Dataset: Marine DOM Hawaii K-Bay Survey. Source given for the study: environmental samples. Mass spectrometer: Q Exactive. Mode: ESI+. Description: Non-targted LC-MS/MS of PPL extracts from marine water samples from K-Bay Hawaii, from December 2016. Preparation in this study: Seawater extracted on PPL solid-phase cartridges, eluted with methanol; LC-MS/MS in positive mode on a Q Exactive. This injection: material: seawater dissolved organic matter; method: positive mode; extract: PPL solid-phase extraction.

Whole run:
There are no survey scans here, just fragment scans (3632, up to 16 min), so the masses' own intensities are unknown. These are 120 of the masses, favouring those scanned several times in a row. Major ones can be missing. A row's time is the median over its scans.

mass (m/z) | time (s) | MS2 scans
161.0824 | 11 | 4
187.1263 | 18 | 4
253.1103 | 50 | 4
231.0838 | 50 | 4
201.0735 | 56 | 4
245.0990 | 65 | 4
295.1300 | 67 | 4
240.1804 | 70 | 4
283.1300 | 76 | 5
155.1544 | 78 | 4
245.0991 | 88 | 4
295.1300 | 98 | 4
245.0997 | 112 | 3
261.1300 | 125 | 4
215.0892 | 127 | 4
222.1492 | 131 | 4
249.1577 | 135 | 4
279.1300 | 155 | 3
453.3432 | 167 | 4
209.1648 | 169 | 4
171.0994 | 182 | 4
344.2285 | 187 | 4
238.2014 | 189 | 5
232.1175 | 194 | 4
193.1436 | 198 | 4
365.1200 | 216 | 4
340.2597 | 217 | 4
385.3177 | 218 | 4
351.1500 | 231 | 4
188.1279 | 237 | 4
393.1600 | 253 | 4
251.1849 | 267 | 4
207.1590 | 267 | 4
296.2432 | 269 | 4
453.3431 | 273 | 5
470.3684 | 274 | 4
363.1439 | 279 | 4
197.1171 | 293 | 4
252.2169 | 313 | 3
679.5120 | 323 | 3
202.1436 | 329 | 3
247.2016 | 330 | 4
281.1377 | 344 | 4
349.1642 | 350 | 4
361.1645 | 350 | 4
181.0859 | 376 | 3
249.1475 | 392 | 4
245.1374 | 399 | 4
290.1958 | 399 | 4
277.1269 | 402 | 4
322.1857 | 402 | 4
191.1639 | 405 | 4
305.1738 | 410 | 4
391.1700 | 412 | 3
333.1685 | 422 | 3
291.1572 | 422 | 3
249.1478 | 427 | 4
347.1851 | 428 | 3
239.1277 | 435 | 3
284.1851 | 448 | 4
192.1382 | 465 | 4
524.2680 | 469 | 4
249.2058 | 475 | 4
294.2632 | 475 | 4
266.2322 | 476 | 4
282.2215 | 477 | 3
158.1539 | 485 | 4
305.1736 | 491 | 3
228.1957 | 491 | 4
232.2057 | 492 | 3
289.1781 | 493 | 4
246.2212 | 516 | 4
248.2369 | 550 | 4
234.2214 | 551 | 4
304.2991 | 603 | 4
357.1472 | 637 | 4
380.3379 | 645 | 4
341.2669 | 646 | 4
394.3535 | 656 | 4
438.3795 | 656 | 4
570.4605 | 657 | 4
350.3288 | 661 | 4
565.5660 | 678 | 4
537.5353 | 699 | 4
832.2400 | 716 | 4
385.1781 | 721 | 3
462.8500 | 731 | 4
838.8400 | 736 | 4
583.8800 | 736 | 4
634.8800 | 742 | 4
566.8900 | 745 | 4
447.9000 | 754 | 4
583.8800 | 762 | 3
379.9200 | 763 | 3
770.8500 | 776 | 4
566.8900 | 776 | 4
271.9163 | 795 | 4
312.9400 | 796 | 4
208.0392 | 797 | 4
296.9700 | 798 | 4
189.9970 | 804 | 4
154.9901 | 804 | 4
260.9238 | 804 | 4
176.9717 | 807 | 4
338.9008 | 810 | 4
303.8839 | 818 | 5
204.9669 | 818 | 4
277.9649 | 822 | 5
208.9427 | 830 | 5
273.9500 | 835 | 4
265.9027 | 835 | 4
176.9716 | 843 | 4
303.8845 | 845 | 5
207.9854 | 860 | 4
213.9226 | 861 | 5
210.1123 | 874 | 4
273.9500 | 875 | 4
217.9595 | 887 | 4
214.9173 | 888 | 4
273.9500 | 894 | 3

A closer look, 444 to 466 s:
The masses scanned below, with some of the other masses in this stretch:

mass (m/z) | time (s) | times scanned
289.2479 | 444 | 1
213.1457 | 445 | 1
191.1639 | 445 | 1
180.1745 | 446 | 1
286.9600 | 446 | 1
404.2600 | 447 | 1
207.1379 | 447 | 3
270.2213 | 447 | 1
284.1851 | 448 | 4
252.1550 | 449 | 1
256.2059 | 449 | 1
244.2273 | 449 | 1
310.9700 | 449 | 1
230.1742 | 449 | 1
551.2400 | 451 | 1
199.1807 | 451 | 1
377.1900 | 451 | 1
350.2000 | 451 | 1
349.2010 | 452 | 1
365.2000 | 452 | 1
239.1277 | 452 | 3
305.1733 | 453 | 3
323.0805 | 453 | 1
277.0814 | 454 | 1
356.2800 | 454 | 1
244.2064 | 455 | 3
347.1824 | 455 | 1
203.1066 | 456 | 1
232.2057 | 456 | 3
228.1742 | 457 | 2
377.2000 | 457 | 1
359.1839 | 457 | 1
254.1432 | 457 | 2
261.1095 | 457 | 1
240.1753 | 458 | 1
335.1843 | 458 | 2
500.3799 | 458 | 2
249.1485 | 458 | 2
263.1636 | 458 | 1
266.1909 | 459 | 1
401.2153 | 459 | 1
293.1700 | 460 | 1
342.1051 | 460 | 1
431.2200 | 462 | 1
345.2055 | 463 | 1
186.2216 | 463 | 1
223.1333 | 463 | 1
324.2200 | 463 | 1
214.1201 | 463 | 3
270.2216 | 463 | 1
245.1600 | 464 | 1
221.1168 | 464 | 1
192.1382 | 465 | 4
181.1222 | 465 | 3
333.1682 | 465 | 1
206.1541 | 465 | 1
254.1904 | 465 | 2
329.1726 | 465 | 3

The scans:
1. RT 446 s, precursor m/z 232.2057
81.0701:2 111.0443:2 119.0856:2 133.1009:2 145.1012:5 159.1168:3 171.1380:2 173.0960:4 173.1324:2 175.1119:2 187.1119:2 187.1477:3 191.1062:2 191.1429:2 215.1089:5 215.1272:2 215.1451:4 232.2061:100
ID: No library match. No confident formula. Losses from the precursor: C2H7N to 187.1477, C3H9N to 173.1324. Fragments with one fitting formula: 173.1324 C13H17+, 159.1168 C12H15+, 145.1012 C11H13+, 133.1009 C10H13+, 119.0856 C9H11+, 81.0701 C6H9+.

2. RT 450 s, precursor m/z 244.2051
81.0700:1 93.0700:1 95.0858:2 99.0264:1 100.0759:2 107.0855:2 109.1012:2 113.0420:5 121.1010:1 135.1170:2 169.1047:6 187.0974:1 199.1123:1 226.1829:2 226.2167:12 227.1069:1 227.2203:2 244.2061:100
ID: Tentative composition C17H26N+. A better scan would help confirm this.

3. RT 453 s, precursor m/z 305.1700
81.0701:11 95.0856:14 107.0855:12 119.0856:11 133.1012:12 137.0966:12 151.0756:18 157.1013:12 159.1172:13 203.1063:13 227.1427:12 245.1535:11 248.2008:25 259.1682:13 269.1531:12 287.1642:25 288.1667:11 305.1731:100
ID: Tentative composition C16H26NaO4+. A better scan would help confirm this.
Peak formulas, by exact mass: 81.0701: C6H9+ | 95.0856: C7H11+ | 107.0855: C8H11+ (loss of C8H15NaO4) | 119.0856: C9H11+ (loss of C7H15NaO4) | 133.1012: C10H13+ (loss of C6H13NaO4) | 137.0966: C9H13O+ (loss of C7H13NaO3) | 151.0756: C9H11O2+ (loss of C7H15NaO2) | 157.1013: C12H13+ | 159.1172: C12H15+ | 203.1063: C13H15O2+ | 227.1427: C16H19O+ | 245.1535: C16H21O2+ | 259.1682: C15H24NaO2+ (loss of CH2O2) | 305.1731: precursor

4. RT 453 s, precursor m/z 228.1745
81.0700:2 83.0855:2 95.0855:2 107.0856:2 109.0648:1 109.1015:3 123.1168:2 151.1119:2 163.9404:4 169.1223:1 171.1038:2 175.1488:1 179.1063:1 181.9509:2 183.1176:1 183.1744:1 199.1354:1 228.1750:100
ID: Tentative composition C16H22N+.

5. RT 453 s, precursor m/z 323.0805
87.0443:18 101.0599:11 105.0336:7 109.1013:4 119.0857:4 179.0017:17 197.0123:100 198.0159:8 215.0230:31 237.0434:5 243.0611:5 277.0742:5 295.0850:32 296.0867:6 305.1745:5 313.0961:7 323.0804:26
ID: Likely metal adduct ion.

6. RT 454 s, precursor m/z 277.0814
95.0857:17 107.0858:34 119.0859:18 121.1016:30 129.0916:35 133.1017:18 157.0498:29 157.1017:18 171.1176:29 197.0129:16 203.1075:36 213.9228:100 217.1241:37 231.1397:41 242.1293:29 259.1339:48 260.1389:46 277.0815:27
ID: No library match. No confident formula. Fragments with one fitting formula: 129.0916 C7H13O2+, 119.0859 C9H11+, 107.0858 C8H11+, 95.0857 C7H11+.

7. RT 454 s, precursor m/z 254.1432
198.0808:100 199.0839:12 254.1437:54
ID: [M+H]+, C11H19N5S, CSc1nc(NC2CC2)nc(NC(C)(C)C)n1, Irgarol [level 2]. (Organoheterocyclic compounds > Triazines).
Peak formulas, by exact mass: 198.0808: C7H12N5S+ from *Nc1nc(NC2CC2)nc(SC)n1 | 254.1437: precursor

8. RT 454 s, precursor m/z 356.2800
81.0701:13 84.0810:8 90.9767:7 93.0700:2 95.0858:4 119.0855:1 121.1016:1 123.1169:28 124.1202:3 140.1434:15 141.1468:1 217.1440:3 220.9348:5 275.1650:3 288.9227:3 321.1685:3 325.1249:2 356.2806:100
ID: Ion C20H38NO4+, likely [M+H]+ of C20H37NO4; structure open.
Peak formulas, by exact mass: 81.0701: C6H9+ | 84.0810: C5H10N+ | 93.0700: C7H9+ | 95.0858: C7H11+ | 119.0855: C9H11+ | 121.1016: C9H13+ | 123.1169: C9H15+ | 140.1434: C9H18N+ | 217.1440: C11H21O4+ (loss of C9H17N) | 356.2806: precursor

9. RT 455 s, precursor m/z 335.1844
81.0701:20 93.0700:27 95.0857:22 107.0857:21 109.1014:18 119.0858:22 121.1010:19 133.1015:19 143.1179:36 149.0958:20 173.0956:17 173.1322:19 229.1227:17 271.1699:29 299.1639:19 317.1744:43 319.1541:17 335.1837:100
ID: Composition C19H27O5+; not identified further.
Peak formulas, by exact mass: 81.0701: C6H9+ | 93.0700: C7H9+ | 95.0857: C7H11+ | 107.0857: C8H11+ | 109.1014: C8H13+ | 119.0858: C9H11+ | 121.1010: C9H13+ | 133.1015: C10H13+ | 149.0958: C10H13O+ (loss of C9H14O4) | 173.0956: C12H13O+ (loss of C7H14O4) | 173.1322: C13H17+ (loss of C6H10O5) | 229.1227: C15H17O2+ (loss of C4H10O3) | 271.1699: C18H23O2+ (loss of CH2O2 + H2O) | 299.1639: C19H23O3+ (loss of 2 H2O) | 317.1744: C19H25O4+ (loss of H2O) | 319.1541: C18H23O5+ (loss of CH4) | 335.1837: precursor

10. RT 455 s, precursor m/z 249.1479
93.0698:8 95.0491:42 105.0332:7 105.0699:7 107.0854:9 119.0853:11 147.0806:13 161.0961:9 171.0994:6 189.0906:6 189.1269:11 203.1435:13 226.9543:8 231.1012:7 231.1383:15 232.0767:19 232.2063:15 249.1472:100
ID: Ion C15H21O3+, likely [M+H]+ of C15H20O3; structure open.
Peak formulas, by exact mass: 93.0698: C7H9+ (loss of C8H12O3) | 95.0491: C6H7O+ (loss of C9H14O2) | 105.0332: C7H5O+ (loss of C8H16O2) | 105.0699: C8H9+ (loss of C7H12O3) | 107.0854: C8H11+ (loss of C7H10O3) | 119.0853: C9H11+ (loss of C6H10O3) | 147.0806: C10H11O+ (loss of C5H10O2) | 161.0961: C11H13O+ (loss of C4H8O2) | 189.0906: C12H13O2+ (loss of C3H8O) | 189.1269: C13H17O+ (loss of C2H4O2) | 203.1435: C14H19O+ (loss of CH2O2) | 231.1383: C15H19O2+ (loss of H2O) | 249.1472: precursor

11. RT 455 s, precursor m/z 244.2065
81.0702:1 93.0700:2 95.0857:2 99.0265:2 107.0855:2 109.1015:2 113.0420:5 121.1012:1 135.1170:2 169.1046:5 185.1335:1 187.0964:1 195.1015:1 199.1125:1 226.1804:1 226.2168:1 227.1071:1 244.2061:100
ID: Tentative composition C17H26N+.

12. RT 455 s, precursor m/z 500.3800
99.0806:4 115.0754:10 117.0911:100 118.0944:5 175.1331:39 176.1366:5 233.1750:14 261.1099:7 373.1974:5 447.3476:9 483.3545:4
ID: [M+NH4]+ of C24H50O9, probably PPG (8), CC(O)COC(C)COC(C)COC(C)COC(C)COC(C)COC(C)COC(C)CO. Class: Organooxygen compounds.
Ranked candidates for C24H50O9 [M+NH4]+: PPG (8), CC(O)COC(C)COC(C)COC(C)COC(C)COC(C)COC(C)COC(C)CO: 75% | OCCCOCCCOCCCOCCCOCCCOCCCOCCCOCCCO: 5% | CC(O)COC(C)COC(C)COC(C)COCC(C)OCC(C)OCC(C)OCC(C)O: 4% | not listed: 16%
Peak formulas, by exact mass: 99.0806: C6H11O+ | 115.0754: C6H11O2+ | 117.0911: C6H13O2+ | 175.1331: C9H19O3+ | 233.1750: C12H25O4+ | 483.3545: C24H51O9+ (loss of NH3)

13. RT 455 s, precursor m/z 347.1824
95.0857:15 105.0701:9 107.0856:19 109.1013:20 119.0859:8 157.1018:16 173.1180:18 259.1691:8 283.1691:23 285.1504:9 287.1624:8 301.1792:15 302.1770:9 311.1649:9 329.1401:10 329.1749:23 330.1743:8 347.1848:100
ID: Tentative composition C20H27O5+. A better scan would help confirm this.
Peak formulas, by exact mass: 95.0857: C7H11+ | 105.0701: C8H9+ | 107.0856: C8H11+ | 109.1013: C8H13+ | 119.0859: C9H11+ | 157.1018: C12H13+ (loss of C8H14O5) | 173.1180: C9H17O3+ (loss of C11H10O2) | 259.1691: C17H23O2+ (loss of C3H4O3) | 283.1691: C19H23O2+ (loss of CH2O2 + H2O) | 285.1504: C18H21O3+ (loss of C2H6O2) | 287.1624: C18H23O3+ (loss of C2H4O2) | 301.1792: C19H25O3+ (loss of CH2O2) | 311.1649: C20H23O3+ (loss of 2 H2O) | 329.1749: C20H25O4+ (loss of H2O) | 347.1848: precursor

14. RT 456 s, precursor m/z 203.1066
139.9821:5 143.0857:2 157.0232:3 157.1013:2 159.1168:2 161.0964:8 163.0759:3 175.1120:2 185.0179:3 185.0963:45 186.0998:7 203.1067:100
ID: Composition C13H15O2+; not identified further.
Peak formulas, by exact mass: 143.0857: C11H11+ (loss of C2H4O2) | 157.1013: C12H13+ (loss of CH2O2) | 159.1168: C12H15+ (loss of CO2) | 161.0964: C11H13O+ (loss of C2H2O) | 163.0759: C10H11O2+ (loss of C3H4) | 175.1120: C12H15O+ (loss of CO) | 185.0963: C13H13O+ (loss of H2O) | 203.1067: precursor

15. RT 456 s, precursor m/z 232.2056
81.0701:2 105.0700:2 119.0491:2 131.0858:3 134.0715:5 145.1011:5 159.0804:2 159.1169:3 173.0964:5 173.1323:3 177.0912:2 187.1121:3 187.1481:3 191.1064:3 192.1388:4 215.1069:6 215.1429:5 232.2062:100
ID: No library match. No confident formula. Losses from the precursor: C2H7N to 187.1481, C3H9N to 173.1323. Fragments with one fitting formula: 173.1323 C13H17+, 159.1169 C12H15+, 145.1011 C11H13+, 131.0858 C10H11+, 105.0700 C8H9+, 81.0701 C6H9+.

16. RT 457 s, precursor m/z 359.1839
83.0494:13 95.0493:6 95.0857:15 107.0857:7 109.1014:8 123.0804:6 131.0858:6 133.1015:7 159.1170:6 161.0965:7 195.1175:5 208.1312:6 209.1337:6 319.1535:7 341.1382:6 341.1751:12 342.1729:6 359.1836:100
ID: Tentative composition C21H27O5+.
Peak formulas, by exact mass: 83.0494: C5H7O+ | 95.0493: C6H7O+ | 95.0857: C7H11+ | 107.0857: C8H11+ | 109.1014: C8H13+ | 123.0804: C8H11O+ | 131.0858: C10H11+ | 133.1015: C10H13+ | 159.1170: C12H15+ | 161.0965: C11H13O+ (loss of C10H14O4) | 195.1175: C15H15+ (loss of C6H12O5) | 209.1337: C16H17+ (loss of C5H10O5) | 319.1535: C18H23O5+ (loss of C3H4) | 341.1751: C21H25O4+ (loss of H2O) | 359.1836: precursor

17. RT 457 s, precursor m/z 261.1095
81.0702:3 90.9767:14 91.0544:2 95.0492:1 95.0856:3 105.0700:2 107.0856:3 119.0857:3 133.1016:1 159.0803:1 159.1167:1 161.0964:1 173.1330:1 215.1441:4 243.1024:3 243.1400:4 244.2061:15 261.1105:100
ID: Tentative composition C13H18NaO4+. Another ion of the same compound would help confirm this.

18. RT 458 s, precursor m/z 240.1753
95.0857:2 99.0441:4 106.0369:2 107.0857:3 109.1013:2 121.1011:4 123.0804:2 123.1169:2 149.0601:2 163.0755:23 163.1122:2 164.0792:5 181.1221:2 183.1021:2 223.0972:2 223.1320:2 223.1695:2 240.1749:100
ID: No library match. No confident formula. Fragments with one fitting formula: 121.1011 C9H13+, 109.1013 C8H13+, 107.0857 C8H11+, 95.0857 C7H11+.

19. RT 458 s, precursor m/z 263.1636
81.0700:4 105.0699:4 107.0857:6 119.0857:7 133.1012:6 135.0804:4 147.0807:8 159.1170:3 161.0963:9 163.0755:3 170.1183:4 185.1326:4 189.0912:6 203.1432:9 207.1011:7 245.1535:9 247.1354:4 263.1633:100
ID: Composition C16H23O3+; not identified further.
Peak formulas, by exact mass: 81.0700: C6H9+ (loss of C10H14O3) | 105.0699: C8H9+ (loss of C8H14O3) | 107.0857: C8H11+ (loss of C8H12O3) | 119.0857: C9H11+ (loss of C7H12O3) | 133.1012: C10H13+ (loss of C6H10O3) | 135.0804: C9H11O+ (loss of C7H12O2) | 147.0807: C10H11O+ (loss of C6H12O2) | 159.1170: C12H15+ (loss of C4H8O3) | 161.0963: C11H13O+ (loss of C5H10O2) | 163.0755: C10H11O2+ (loss of C6H12O) | 185.1326: C14H17+ (loss of C2H6O3) | 189.0912: C12H13O2+ (loss of C4H10O) | 203.1432: C14H19O+ (loss of C2H4O2) | 207.1011: C12H15O3+ (loss of C4H8) | 245.1535: C16H21O2+ (loss of H2O) | 263.1633: precursor

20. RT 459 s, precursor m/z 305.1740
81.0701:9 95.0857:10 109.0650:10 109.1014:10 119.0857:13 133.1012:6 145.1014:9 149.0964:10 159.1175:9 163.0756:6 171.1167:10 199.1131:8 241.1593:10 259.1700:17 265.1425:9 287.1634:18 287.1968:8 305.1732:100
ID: Composition C18H25O4+; not identified further.
Peak formulas, by exact mass: 81.0701: C6H9+ | 95.0857: C7H11+ | 109.0650: C7H9O+ (loss of C11H16O3) | 109.1014: C8H13+ (loss of C10H12O4) | 119.0857: C9H11+ (loss of C9H14O4) | 133.1012: C10H13+ (loss of C8H12O4) | 145.1014: C11H13+ (loss of C7H12O4) | 149.0964: C10H13O+ (loss of C8H12O3) | 159.1175: C12H15+ (loss of C6H10O4) | 163.0756: C10H11O2+ (loss of C8H14O2) | 171.1167: C13H15+ (loss of C5H10O4) | 199.1131: C14H15O+ (loss of C4H10O3) | 241.1593: C17H21O+ (loss of CH2O2 + H2O) | 259.1700: C17H23O2+ (loss of CH2O2) | 265.1425: C15H21O4+ (loss of C3H4) | 287.1634: C18H23O3+ (loss of H2O) | 305.1732: precursor

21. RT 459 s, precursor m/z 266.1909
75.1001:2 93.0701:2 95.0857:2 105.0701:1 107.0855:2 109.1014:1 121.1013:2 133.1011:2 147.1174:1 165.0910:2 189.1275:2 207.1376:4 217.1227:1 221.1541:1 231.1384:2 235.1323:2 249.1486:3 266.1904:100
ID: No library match. No confident formula. Fragments with one fitting formula: 147.1174 C11H15+, 133.1011 C10H13+, 121.1013 C9H13+, 109.1014 C8H13+, 107.0855 C8H11+, 105.0701 C8H9+, 95.0857 C7H11+, 93.0701 C7H9+.

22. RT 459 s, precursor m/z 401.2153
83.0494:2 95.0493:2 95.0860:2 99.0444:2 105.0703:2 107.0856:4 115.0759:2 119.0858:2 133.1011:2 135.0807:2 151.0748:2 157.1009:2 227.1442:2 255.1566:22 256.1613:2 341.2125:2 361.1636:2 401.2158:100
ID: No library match. No confident formula. Losses from the precursor: C6H10O4 to 255.1566. Fragments with one fitting formula: 157.1009 C12H13+, 133.1011 C10H13+, 119.0858 C9H11+, 115.0759 C6H11O2+, 107.0856 C8H11+, 105.0703 C8H9+, 95.0860 C7H11+.

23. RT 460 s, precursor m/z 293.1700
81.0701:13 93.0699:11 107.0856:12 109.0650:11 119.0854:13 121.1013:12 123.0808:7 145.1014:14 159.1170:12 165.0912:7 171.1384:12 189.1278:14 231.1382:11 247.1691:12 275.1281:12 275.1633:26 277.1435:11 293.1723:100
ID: Tentative composition C15H26NaO4+. The call may need more than this one scan.
Peak formulas, by exact mass: 81.0701: C6H9+ | 93.0699: C7H9+ | 107.0856: C8H11+ (loss of C7H15NaO4) | 109.0650: C7H9O+ (loss of C8H17NaO3) | 119.0854: C9H11+ | 121.1013: C9H13+ (loss of C6H13NaO4) | 123.0808: C8H11O+ (loss of C7H15NaO3) | 145.1014: C11H13+ | 159.1170: C12H15+ | 165.0912: C10H13O2+ | 171.1384: C10H19O2+ (loss of C5H7NaO2) | 189.1278: C13H17O+ | 275.1633: C15H24NaO3+ (loss of H2O) | 293.1723: precursor

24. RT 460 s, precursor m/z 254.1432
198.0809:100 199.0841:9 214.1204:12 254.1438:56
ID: Level 2: Irgarol | C11H19N5S | [M+H]+ | CSc1nc(NC2CC2)nc(NC(C)(C)C)n1.
Peak formulas, by exact mass: 198.0809: C7H12N5S+ from *Nc1nc(NC2CC2)nc(SC)n1 | 254.1438: precursor

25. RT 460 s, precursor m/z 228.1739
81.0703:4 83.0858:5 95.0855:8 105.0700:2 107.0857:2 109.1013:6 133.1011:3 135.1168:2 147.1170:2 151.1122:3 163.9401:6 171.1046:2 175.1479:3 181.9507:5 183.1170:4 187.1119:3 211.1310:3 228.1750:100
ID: Ion C16H22N+, likely [M+H]+ of C16H21N; structure open.
Peak formulas, by exact mass: 81.0703: C6H9+ (loss of C10H13N) | 83.0858: C6H11+ (loss of C10H11N) | 95.0855: C7H11+ (loss of C9H11N) | 105.0700: C8H9+ (loss of C8H13N) | 107.0857: C8H11+ (loss of C8H11N) | 109.1013: C8H13+ (loss of C8H9N) | 133.1011: C10H13+ (loss of C6H9N) | 135.1168: C10H15+ (loss of C6H7N) | 147.1170: C11H15+ (loss of C5H7N) | 171.1046: C12H13N+• | 175.1479: C13H19+ (loss of C3H3N) | 183.1170: C14H15+ (loss of C2H7N) | 228.1750: precursor

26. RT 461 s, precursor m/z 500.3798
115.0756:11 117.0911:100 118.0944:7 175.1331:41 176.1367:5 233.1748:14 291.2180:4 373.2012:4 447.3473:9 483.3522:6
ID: [M+NH4]+ of C24H50O9, probably PPG (8), CC(O)COC(C)COC(C)COC(C)COC(C)COC(C)COC(C)COC(C)CO. Class: Organooxygen compounds.
Ranked candidates for C24H50O9 [M+NH4]+: PPG (8), CC(O)COC(C)COC(C)COC(C)COC(C)COC(C)COC(C)COC(C)CO: 77% | OCCCOCCCOCCCOCCCOCCCOCCCOCCCOCCCO: 5% | CC(O)COC(C)COC(C)COC(C)COCC(C)OCC(C)OCC(C)OCC(C)O: 4% | not listed: 14%
Peak formulas, by exact mass: 115.0756: C6H11O2+ | 117.0911: C6H13O2+ | 175.1331: C9H19O3+ | 233.1748: C12H25O4+ | 483.3522: C24H51O9+ (loss of NH3)

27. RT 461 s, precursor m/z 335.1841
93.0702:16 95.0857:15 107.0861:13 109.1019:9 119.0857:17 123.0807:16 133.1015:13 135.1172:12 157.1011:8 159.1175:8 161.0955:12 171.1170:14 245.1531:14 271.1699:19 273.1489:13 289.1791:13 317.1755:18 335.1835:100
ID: Tentative composition C19H27O5+.
Peak formulas, by exact mass: 93.0702: C7H9+ | 95.0857: C7H11+ | 107.0861: C8H11+ | 109.1019: C8H13+ | 119.0857: C9H11+ | 123.0807: C8H11O+ | 133.1015: C10H13+ | 135.1172: C10H15+ | 157.1011: C12H13+ (loss of C7H14O5) | 159.1175: C12H15+ (loss of C7H12O5) | 161.0955: C11H13O+ (loss of C8H14O4) | 171.1170: C13H15+ (loss of C6H12O5) | 245.1531: C16H21O2+ (loss of C3H6O3) | 271.1699: C18H23O2+ (loss of CH2O2 + H2O) | 273.1489: C17H21O3+ (loss of C2H6O2) | 289.1791: C18H25O3+ (loss of CH2O2) | 317.1755: C19H25O4+ (loss of H2O) | 335.1835: precursor

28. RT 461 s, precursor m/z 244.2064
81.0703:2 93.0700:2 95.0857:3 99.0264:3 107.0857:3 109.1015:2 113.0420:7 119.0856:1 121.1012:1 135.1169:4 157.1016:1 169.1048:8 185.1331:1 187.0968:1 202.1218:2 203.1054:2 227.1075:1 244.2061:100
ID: Tentative composition C17H26N+.

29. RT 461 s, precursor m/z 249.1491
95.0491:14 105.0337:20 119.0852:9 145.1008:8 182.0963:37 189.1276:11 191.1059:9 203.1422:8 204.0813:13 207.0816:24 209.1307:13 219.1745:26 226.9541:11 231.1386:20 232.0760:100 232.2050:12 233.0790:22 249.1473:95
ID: Tentative composition C15H21O3+. A better scan would help confirm this. Some main peaks are unassigned, so the spectrum may be mixed.

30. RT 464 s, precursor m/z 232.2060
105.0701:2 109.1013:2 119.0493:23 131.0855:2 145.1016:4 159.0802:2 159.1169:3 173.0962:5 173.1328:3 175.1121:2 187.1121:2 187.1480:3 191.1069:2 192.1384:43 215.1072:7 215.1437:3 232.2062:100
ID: Tentative composition C16H26N+.

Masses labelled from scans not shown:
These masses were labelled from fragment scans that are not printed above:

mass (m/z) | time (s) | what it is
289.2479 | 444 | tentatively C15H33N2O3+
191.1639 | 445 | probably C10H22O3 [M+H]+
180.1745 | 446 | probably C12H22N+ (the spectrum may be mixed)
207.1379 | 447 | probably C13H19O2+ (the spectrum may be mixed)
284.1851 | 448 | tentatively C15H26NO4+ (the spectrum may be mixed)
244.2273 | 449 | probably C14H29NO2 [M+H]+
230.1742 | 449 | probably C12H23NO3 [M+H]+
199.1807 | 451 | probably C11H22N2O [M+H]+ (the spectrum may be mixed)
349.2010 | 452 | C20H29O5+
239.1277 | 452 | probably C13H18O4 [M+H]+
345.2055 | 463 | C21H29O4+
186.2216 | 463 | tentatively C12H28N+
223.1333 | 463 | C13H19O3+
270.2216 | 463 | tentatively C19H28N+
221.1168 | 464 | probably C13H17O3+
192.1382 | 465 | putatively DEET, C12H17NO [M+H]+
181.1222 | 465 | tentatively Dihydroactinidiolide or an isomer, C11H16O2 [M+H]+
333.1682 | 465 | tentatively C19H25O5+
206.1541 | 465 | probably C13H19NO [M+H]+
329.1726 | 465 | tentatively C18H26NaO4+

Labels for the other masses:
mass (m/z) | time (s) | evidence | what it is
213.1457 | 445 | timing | probably [M+Na]+ of the molecule that gives 191.1639 (C10H22O3)
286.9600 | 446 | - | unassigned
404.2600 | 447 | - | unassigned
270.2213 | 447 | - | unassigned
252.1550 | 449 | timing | probably [M+Na]+ of the molecule that gives 230.1742 (C12H23NO3)
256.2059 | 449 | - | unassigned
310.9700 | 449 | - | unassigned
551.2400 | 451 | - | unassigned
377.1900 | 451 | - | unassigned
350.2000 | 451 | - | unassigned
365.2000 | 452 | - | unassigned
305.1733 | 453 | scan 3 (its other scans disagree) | tentatively C16H26NaO4+
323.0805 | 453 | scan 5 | probably a metal adduct ion
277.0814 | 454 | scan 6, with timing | probably [M+K]+ of the molecule that gives 239.1277 (C13H18O4)
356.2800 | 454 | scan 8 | probably C20H37NO4 [M+H]+
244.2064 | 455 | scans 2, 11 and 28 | tentatively C17H26N+
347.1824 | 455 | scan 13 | tentatively C20H27O5+
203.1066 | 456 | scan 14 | C13H15O2+
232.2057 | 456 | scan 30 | tentatively C16H26N+
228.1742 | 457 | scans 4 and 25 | probably C16H21N [M+H]+
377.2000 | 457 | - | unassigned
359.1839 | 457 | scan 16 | tentatively C21H27O5+
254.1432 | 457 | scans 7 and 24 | putatively Irgarol, C11H19N5S [M+H]+
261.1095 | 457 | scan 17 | tentatively C13H18NaO4+
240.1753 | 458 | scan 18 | unassigned
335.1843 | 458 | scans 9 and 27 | C19H27O5+
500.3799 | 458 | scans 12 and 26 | likely PPG (8), C24H50O9 [M+NH4]+, usually a lab contaminant
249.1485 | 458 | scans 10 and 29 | probably C15H20O3 [M+H]+
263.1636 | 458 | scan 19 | C16H23O3+
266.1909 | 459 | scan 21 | unassigned
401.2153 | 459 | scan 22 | unassigned
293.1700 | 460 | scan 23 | tentatively C15H26NaO4+
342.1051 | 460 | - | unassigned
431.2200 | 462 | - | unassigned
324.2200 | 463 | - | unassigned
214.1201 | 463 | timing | probably [M+Na]+ of the molecule that gives 192.1382 (putatively DEET)
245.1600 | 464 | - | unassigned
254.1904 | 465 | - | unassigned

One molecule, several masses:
- At 445 s, 2 masses probably come from one molecule, C10H22O3: 191.1639 [M+H]+ and 213.1457 [M+Na]+.
- At 449 s, 2 masses probably come from one molecule, C12H23NO3: 230.1742 [M+H]+ and 252.1550 [M+Na]+.
- At 452 s, 2 masses probably come from one molecule, C13H18O4: 239.1277 [M+H]+ and 277.0814 [M+K]+.
- At 465 s, 2 masses probably come from one molecule, putatively DEET (C12H17NO): 192.1382 [M+H]+ and 214.1201 [M+Na]+.